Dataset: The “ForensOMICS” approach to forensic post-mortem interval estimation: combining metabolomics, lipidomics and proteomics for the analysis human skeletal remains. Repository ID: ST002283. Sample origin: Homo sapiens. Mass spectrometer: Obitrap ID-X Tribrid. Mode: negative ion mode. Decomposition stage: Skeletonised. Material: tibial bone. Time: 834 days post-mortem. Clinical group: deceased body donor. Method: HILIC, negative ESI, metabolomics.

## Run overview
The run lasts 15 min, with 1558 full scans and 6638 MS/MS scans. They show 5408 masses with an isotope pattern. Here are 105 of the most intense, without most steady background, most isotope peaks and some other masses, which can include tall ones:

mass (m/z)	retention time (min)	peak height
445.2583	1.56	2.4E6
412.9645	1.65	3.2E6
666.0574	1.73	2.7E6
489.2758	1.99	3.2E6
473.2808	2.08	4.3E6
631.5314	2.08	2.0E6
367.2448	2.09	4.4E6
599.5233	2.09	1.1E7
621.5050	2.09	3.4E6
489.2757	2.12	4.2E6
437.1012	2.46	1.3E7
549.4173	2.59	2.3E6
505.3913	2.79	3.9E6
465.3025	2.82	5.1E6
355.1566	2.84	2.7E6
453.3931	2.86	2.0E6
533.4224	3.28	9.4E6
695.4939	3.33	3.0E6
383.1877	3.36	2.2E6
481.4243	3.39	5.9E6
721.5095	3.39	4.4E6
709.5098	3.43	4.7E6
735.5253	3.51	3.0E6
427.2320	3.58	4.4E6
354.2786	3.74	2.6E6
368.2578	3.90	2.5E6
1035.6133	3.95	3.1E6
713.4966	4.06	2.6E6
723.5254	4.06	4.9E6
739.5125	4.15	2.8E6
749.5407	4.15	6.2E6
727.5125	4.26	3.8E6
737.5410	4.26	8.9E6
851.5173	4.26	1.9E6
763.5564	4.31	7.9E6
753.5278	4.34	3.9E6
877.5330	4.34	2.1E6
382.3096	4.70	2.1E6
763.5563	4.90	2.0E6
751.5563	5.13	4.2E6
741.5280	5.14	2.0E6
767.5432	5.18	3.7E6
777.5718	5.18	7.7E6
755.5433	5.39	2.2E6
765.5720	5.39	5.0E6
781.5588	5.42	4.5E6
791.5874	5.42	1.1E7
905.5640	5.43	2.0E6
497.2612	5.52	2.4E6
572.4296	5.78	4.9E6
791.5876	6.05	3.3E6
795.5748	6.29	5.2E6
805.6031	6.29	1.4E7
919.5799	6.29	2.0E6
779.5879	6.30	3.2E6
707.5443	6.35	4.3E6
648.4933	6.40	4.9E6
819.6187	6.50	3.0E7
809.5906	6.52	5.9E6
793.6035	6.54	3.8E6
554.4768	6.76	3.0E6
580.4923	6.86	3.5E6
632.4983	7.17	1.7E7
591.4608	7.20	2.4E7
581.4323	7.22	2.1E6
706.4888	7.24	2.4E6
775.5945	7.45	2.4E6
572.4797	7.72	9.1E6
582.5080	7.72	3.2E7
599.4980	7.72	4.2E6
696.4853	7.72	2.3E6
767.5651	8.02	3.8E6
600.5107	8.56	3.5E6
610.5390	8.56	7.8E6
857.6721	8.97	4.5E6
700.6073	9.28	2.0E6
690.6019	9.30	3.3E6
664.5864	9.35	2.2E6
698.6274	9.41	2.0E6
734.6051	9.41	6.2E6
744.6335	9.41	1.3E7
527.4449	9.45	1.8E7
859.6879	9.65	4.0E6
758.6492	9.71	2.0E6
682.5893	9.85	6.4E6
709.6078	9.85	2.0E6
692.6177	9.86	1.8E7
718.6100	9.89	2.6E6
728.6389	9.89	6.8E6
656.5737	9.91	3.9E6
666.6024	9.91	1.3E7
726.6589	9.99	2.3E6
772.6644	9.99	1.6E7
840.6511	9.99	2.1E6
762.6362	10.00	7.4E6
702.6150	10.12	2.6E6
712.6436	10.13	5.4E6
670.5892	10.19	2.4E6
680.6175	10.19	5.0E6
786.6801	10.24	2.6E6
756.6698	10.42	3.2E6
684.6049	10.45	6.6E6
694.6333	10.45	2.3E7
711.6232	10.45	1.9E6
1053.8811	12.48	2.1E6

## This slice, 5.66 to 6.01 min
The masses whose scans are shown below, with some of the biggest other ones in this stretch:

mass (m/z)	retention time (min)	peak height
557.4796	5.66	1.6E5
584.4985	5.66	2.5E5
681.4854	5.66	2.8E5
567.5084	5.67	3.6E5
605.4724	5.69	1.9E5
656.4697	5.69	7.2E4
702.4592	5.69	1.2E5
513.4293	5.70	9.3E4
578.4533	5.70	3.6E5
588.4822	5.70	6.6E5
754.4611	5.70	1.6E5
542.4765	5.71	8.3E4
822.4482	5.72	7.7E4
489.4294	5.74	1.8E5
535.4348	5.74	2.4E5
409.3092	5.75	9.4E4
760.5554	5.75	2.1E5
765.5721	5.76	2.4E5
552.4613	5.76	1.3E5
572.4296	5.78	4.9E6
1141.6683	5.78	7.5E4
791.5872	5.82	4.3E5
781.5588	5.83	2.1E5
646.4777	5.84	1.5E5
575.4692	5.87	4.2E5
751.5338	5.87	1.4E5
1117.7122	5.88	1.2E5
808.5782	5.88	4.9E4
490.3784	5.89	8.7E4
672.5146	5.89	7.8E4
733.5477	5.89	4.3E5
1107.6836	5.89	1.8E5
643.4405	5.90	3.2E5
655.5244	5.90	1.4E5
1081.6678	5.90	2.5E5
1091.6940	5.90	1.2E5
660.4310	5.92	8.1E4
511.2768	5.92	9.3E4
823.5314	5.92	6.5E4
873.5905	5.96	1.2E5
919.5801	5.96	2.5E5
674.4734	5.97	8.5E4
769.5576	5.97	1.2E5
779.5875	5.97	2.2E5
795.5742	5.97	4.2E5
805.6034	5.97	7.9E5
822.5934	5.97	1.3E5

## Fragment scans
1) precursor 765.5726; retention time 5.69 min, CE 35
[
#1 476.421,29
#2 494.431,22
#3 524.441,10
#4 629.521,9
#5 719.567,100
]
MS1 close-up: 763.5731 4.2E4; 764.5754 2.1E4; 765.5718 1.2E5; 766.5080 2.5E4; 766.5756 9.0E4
Tentative composition C40H82N2O9P-. A better scan would help confirm this. Confidence 0.72.
Peaks: 719.567 C39H80N2O7P- | 524.441 C28H63NO5P- | 494.431 C27H61NO4P- | 476.421 C27H59NO3P-

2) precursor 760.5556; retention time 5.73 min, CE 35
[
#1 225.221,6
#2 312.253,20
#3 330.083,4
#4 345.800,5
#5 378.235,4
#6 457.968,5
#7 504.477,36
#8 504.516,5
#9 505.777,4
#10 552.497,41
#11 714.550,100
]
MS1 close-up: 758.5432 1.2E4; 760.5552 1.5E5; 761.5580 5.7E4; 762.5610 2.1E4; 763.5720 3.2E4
Ion formula C41H78NO11-; adduct and structure open. Confidence 0.99. Class: Sphingolipids.
Peaks: 714.550 C40H76NO9- | 552.497 C34H66NO4- | 504.516 C34H66NO- | 504.477 C33H62NO2- | 330.083 C13H16NO9- | 312.253 C18H34NO3- | 225.221 C15H29O-

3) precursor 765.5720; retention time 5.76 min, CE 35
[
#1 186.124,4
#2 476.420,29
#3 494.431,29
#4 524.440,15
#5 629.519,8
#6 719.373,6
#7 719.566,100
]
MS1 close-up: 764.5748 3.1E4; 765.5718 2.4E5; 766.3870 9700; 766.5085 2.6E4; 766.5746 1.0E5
Tentative composition C42H77N4O8-. A better scan would help confirm this. Confidence 0.70.
Peaks: 719.566 C41H75N4O6- | 476.420 C29H54N3O2- | 186.124 C8H16N3O2-

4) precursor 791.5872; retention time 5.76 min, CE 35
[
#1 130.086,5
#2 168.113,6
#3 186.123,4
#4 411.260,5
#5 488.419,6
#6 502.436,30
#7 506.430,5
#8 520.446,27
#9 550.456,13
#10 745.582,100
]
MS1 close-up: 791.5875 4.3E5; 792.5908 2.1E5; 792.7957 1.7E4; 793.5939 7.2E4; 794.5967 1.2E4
Tentative composition C42H84N2O9P-. A better scan would help confirm this. Confidence 0.73.
Peaks: 745.582 C41H82N2O7P- | 550.456 C30H65NO5P- | 520.446 C29H63NO4P- | 506.430 C28H61NO4P- | 502.436 C29H61NO3P- | 488.419 C28H59NO3P- | 130.086 C6H12NO2-

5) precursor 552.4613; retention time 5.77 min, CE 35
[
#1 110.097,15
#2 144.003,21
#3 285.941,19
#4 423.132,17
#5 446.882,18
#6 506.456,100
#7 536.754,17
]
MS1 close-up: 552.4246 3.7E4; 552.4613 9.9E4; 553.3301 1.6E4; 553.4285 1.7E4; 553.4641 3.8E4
Tentative composition C33H62NO5-. Confidence 0.66.
Peaks: 506.456 C32H60NO3- | 110.097 C7H12N-

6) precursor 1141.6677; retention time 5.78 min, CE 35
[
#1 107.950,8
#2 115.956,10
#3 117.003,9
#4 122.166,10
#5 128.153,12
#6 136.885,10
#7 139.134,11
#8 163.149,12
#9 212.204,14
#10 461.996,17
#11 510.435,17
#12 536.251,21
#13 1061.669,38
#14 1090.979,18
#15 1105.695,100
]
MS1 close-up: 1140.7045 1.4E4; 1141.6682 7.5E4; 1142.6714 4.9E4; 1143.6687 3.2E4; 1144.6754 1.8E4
Precursor loses HCl to 1105.695.

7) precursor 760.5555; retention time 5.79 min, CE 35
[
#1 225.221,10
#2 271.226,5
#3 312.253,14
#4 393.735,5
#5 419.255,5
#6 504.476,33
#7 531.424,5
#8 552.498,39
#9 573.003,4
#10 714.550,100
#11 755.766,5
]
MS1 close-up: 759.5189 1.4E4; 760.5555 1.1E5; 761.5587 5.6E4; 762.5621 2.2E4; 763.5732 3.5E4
Ion formula C41H78NO11-; adduct and structure open. Confidence 0.99. Class: Sphingolipids.
Peaks: 714.550 C40H76NO9- | 552.498 C34H66NO4- | 531.424 C30H59O7- | 504.476 C33H62NO2- | 312.253 C18H34NO3- | 271.226 C16H31O3- | 225.221 C15H29O-

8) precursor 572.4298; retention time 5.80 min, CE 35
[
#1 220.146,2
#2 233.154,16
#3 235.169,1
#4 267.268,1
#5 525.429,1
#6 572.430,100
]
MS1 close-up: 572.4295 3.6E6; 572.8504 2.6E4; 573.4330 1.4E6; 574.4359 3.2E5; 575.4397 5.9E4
Tentative composition C35H58NO5-. Confidence 0.52.
Peaks: 572.430 C35H58NO5- precursor | 267.268 C18H35O- | 235.169 C15H23O2- | 233.154 C15H21O2-

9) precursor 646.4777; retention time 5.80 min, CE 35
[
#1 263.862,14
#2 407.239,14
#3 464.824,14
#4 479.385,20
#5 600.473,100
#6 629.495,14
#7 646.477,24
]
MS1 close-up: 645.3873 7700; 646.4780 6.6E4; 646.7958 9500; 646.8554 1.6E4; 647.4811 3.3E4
Formula candidates: C35H69NO7P- 0.26; C37H64N3O6- 0.16. Precursor loses CH2O2 to 600.473.

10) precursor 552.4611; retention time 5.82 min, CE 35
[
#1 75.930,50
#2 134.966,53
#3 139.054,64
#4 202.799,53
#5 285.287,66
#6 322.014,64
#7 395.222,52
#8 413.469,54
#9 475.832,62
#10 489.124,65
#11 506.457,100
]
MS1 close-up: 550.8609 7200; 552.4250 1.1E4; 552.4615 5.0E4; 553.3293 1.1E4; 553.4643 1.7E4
Tentative composition C33H62NO5-. Some main peaks are unassigned, so the spectrum may be mixed.

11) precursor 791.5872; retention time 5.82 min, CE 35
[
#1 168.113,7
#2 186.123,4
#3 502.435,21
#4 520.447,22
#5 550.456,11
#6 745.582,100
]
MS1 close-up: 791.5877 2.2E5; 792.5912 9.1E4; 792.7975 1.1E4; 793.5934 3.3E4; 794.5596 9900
Tentative composition C42H84N2O9P-. A better scan would help confirm this. Confidence 0.73.
Peaks: 745.582 C41H82N2O7P- | 550.456 C30H65NO5P- | 520.447 C29H63NO4P- | 502.435 C29H61NO3P-

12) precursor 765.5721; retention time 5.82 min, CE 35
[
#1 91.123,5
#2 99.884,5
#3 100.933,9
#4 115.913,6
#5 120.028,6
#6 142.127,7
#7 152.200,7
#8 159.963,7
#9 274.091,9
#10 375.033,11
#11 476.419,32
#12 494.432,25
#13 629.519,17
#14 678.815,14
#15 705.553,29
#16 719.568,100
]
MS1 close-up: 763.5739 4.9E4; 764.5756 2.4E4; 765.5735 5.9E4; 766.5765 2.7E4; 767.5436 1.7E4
Precursor loses CH2O2 to 719.568, C2H4O2 to 705.553.

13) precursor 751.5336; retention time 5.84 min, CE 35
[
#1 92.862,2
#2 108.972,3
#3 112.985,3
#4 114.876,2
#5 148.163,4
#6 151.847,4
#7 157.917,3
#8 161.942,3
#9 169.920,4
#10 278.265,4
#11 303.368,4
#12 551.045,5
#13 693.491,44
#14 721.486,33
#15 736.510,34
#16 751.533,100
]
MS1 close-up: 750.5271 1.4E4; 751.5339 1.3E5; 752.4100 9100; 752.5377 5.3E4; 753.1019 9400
Tentative composition C43H75O10-.
Peaks: 751.533 C43H75O10- precursor | 721.486 C41H69O10- | 693.491 C40H69O9-

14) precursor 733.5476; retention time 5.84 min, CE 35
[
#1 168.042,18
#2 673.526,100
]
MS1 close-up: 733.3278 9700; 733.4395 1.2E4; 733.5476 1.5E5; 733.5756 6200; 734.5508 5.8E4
SM 33:1;O2, C38H77N2O6P, [M+HCOO]-; sphingomyelin by its class-specific fragments. Sum composition; the individual chains are not resolved.
Peaks: 673.526 C37H74N2O6P- | 168.042 C4H11NO4P-

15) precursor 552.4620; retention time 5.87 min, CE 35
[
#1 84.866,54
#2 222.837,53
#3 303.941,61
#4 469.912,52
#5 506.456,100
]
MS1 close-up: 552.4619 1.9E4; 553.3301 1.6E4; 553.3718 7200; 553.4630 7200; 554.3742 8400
Tentative composition C33H62NO5-. Some main peaks are unassigned, so the spectrum may be mixed.

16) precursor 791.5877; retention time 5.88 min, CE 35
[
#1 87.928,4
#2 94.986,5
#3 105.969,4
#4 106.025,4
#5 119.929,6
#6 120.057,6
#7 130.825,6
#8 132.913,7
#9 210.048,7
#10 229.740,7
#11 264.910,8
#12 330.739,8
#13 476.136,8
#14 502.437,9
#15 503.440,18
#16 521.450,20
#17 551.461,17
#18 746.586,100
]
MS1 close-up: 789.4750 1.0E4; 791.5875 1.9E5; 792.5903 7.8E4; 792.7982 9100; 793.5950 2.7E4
Tentative composition C42H84N2O9P-. A better scan would help confirm this. Confidence 0.73.
Peaks: 503.440 C28H59N2O5- | 502.437 C29H61NO3P- | 105.969 CHNO3P-

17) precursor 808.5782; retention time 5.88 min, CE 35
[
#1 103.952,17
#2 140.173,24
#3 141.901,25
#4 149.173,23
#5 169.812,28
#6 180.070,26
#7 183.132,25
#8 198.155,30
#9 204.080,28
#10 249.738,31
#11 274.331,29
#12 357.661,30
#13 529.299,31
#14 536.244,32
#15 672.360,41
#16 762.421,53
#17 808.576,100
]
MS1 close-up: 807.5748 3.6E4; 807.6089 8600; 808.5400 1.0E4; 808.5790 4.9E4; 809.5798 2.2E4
Tentative composition C42H83NO11P-. A better scan would help confirm this. Some main peaks are unassigned, so the spectrum may be mixed.

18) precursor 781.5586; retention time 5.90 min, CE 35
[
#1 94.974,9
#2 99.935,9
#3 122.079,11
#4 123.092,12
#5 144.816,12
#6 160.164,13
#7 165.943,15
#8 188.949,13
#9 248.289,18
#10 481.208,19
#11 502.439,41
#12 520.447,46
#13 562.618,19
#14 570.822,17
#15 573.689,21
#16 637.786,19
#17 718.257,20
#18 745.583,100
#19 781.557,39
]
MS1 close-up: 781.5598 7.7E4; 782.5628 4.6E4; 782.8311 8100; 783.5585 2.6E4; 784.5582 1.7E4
Precursor loses HCl to 745.583.

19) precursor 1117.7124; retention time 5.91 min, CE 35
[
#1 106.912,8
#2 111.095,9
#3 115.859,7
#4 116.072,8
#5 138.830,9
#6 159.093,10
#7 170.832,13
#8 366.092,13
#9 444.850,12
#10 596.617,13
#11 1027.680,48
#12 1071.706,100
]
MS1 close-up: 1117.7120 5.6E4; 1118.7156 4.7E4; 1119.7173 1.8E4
Precursor loses CH2O2 to 1071.706.

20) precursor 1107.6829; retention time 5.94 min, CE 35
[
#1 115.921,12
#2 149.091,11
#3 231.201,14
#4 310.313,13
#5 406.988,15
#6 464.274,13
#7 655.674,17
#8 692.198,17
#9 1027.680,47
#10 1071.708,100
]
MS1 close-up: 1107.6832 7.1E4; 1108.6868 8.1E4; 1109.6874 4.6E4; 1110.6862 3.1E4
Precursor loses HCl to 1071.708.

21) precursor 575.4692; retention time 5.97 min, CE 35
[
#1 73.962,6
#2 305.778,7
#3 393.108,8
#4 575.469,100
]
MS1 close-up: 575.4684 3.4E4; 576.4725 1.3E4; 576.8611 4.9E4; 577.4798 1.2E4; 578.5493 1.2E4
Tentative composition C36H63O5-. Another ion of the same compound would help confirm this.

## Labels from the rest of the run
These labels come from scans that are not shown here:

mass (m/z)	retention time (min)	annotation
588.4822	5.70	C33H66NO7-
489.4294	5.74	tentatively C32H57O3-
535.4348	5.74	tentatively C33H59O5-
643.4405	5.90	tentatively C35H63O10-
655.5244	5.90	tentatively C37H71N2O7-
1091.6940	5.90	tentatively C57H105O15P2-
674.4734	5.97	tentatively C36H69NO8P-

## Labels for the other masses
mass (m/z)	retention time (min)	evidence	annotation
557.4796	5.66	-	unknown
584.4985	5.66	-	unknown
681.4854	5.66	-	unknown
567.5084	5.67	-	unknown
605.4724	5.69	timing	probably [M+NO3]- of the molecule that gives 588.4822 (C32H65NO5)
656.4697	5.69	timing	probably [M+HCOO+HCOONa]- of the molecule that gives 588.4822 (C32H65NO5)
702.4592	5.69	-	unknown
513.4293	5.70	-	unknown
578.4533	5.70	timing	probably [M+Cl]- of the molecule that gives 588.4822 (C32H65NO5)
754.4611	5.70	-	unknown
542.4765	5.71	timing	probably [M-H]- of the molecule that gives 588.4822 (C32H65NO5)
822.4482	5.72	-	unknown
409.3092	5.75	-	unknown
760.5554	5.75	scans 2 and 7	C41H78NO11-
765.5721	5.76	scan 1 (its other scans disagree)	tentatively C40H82N2O9P-
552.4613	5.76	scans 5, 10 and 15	tentatively C33H62NO5-
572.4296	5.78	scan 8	tentatively C35H58NO5-
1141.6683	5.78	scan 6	unknown
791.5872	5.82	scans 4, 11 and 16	tentatively C42H84N2O9P-
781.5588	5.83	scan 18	unknown
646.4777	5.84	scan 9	unknown
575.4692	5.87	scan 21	tentatively C36H63O5-
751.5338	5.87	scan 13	tentatively C43H75O10-
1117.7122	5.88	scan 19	unknown
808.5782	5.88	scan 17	tentatively C42H83NO11P- (the spectrum may be mixed)
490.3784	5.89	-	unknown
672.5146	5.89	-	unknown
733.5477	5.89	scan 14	SM 33:1;O2, C38H77N2O6P [M+HCOO]-
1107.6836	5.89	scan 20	unknown
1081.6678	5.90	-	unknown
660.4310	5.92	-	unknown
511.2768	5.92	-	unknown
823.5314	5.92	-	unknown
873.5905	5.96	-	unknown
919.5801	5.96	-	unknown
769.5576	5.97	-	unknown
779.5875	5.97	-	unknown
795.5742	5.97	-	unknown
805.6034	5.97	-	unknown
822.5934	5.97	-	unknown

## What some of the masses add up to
- At 5.70 min, 5 masses probably come from one molecule, C32H65NO5: 588.4822 [M+HCOO]-, 542.4765 [M-H]-, 578.4533 [M+Cl]-, 605.4724 [M+NO3]- and 656.4697 [M+HCOO+HCOONa]-.